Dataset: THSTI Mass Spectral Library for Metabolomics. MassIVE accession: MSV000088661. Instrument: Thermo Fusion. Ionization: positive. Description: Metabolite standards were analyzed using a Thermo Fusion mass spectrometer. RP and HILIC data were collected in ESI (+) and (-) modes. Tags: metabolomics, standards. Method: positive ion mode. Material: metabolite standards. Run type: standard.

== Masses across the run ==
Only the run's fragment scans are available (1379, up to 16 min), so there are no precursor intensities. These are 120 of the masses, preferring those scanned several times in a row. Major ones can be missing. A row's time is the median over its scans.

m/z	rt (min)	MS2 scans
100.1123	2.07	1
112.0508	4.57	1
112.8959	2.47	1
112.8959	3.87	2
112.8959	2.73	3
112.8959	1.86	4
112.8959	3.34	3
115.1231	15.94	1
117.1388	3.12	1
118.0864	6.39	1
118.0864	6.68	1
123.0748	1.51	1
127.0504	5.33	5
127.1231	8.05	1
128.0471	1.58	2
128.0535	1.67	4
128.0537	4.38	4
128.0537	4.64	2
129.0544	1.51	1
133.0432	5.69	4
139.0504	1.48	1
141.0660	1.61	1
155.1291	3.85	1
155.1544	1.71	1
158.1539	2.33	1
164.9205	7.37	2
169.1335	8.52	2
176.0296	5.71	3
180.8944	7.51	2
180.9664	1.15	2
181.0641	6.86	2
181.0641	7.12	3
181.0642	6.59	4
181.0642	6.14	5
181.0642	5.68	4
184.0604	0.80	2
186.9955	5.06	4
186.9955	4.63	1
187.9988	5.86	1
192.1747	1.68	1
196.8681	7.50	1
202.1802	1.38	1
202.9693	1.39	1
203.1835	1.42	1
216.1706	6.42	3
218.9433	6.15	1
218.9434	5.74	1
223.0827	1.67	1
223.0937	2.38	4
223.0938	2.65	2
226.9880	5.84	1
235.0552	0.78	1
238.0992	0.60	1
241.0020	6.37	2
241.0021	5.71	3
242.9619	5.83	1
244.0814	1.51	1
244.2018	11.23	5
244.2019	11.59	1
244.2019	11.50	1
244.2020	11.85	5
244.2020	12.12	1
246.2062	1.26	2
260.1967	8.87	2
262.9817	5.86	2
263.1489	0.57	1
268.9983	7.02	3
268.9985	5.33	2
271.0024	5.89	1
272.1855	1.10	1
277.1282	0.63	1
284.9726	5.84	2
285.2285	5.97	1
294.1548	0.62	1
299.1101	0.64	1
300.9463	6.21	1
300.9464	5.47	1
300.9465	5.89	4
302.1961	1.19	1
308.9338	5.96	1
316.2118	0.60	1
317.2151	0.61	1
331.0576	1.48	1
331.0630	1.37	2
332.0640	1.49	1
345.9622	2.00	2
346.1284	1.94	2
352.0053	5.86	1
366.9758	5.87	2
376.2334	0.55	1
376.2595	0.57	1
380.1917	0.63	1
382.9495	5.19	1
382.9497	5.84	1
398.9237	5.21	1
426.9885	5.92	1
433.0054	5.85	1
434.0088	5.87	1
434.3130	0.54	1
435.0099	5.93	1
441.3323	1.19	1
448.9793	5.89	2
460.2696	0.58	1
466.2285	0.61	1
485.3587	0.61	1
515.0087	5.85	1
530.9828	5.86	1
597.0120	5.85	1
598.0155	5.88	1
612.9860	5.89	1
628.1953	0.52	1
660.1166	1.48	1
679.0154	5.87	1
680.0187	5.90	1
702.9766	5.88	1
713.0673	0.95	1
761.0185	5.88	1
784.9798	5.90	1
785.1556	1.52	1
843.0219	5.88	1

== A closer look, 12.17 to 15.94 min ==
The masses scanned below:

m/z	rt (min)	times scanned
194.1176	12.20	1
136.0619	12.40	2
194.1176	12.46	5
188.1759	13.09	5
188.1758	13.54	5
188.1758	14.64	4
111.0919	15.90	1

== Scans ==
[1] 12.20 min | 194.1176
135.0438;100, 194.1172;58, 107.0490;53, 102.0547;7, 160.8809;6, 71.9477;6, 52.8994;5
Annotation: The ion is C11H16NO2+.
Assigned peaks: 102.0547 C4H8NO2+ (loss of C7H8); 107.0490 C7H7O+ (loss of C4H9NO); 135.0438 C8H7O2+ (loss of C3H9N); 194.1172 C11H16NO2+ (precursor)

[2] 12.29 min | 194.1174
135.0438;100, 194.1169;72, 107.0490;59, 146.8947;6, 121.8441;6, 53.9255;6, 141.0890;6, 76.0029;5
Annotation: The ion is C11H16NO2+.
Assigned peaks: 107.0490 C7H7O+ (loss of C4H9NO); 135.0438 C8H7O2+ (loss of C3H9N); 194.1169 C11H16NO2+ (precursor)

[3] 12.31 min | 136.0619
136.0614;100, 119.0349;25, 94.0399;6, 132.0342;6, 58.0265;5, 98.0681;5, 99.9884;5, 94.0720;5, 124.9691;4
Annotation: The ion is C5H6N5+. Class: Imidazopyrimidines.
Assigned peaks: 94.0399 C4H4N3+ (loss of CH2N2); 119.0349 C5H3N4+ (loss of NH3); 136.0614 C5H6N5+ (precursor)

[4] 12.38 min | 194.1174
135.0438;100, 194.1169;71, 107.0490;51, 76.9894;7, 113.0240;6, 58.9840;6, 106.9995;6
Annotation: The ion is C11H16NO2+.
Assigned peaks: 107.0490 C7H7O+ (loss of C4H9NO); 135.0438 C8H7O2+ (loss of C3H9N); 194.1169 C11H16NO2+ (precursor)

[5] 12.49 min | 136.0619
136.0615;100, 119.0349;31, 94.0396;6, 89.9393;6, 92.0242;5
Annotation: The ion is C5H6N5+. Class: Imidazopyrimidines.
Assigned peaks: 92.0242 C4H2N3+ (loss of CH4N2); 94.0396 C4H4N3+ (loss of CH2N2); 119.0349 C5H3N4+ (loss of NH3); 136.0615 C5H6N5+ (precursor)

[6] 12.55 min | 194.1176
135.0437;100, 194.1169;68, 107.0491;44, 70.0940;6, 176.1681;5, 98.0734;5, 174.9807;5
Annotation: The ion is C11H16NO2+.
Assigned peaks: 107.0491 C7H7O+ (loss of C4H9NO); 135.0437 C8H7O2+ (loss of C3H9N); 194.1169 C11H16NO2+ (precursor)

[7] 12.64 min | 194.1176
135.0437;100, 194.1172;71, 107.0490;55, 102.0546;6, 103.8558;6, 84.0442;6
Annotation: The ion is C11H16NO2+.
Assigned peaks: 84.0442 C4H6NO+ (loss of C7H10O); 102.0546 C4H8NO2+ (loss of C7H8); 107.0490 C7H7O+ (loss of C4H9NO); 135.0437 C8H7O2+ (loss of C3H9N); 194.1172 C11H16NO2+ (precursor)

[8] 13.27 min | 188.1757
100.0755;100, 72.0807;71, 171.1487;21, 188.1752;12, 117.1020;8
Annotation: Likely N1-Acetylspermidine, CC(=O)NCCCNCCCCN (C9H21N3O, [M+H]+). Class: Carboximidic acids and derivatives.
Assigned peaks: 72.0807 C4H10N+ (loss of C5H12N2O); 100.0755 C5H10NO+ (loss of C4H12N2); 117.1020 C5H13N2O+ (loss of C4H9N); 171.1487 C9H19N2O+ (loss of NH3); 188.1752 C9H22N3O+ (precursor)
Ranked candidates for C9H21N3O [M+H]+: N1-Acetylspermidine, CC(=O)NCCCNCCCCN (71%); none of these (29%)

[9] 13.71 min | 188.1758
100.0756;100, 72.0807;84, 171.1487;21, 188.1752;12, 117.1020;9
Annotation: Likely N1-Acetylspermidine, CC(=O)NCCCNCCCCN (C9H21N3O, [M+H]+). Class: Carboximidic acids and derivatives.
Assigned peaks: 72.0807 C4H10N+ (loss of C5H12N2O); 100.0756 C5H10NO+ (loss of C4H12N2); 117.1020 C5H13N2O+ (loss of C4H9N); 171.1487 C9H19N2O+ (loss of NH3); 188.1752 C9H22N3O+ (precursor)
Ranked candidates for C9H21N3O [M+H]+: N1-Acetylspermidine, CC(=O)NCCCNCCCCN (71%); none of these (29%)

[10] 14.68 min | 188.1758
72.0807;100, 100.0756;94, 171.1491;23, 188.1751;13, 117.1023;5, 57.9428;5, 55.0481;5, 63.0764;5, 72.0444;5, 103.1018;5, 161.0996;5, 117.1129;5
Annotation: [M+H]+ of C9H21N3O. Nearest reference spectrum N1-Acetylspermidine, CC(=O)NCCCNCCCCN; the fit is partial, so an isomer is as likely. Compound class: Organic acids and derivatives > Carboximidic acids and derivatives.
Assigned peaks: 72.0444 C3H6NO+ (loss of C6H16N2); 72.0807 C4H10N+ (loss of C5H12N2O); 100.0756 C5H10NO+ (loss of C4H12N2); 117.1023 C5H13N2O+ (loss of C4H9N); 171.1491 C9H19N2O+ (loss of NH3); 188.1751 C9H22N3O+ (precursor)

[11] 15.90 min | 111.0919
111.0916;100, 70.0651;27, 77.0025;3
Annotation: The ion is C6H11N2+. A better scan would help confirm this.
Assigned peaks: 70.0651 C4H8N+ (loss of C2H3N); 111.0916 C6H11N2+ (precursor)

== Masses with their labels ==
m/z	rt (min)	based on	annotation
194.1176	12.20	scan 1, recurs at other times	C11H16NO2+ (perhaps background, or a peak's tail)
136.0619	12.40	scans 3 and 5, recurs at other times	C5H6N5+ (perhaps background, or a peak's tail)
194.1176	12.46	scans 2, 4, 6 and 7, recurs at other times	C11H16NO2+ (perhaps background, or a peak's tail)
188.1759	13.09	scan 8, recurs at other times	likely N1-Acetylspermidine, C9H21N3O [M+H]+ (perhaps background, or a peak's tail)
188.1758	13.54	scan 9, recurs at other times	likely N1-Acetylspermidine, C9H21N3O [M+H]+ (perhaps background, or a peak's tail)
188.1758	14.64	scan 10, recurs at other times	tentatively N1-Acetylspermidine or an isomer, C9H21N3O [M+H]+ (perhaps background, or a peak's tail)
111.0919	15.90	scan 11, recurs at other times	probably C6H11N2+ (perhaps background, or a peak's tail)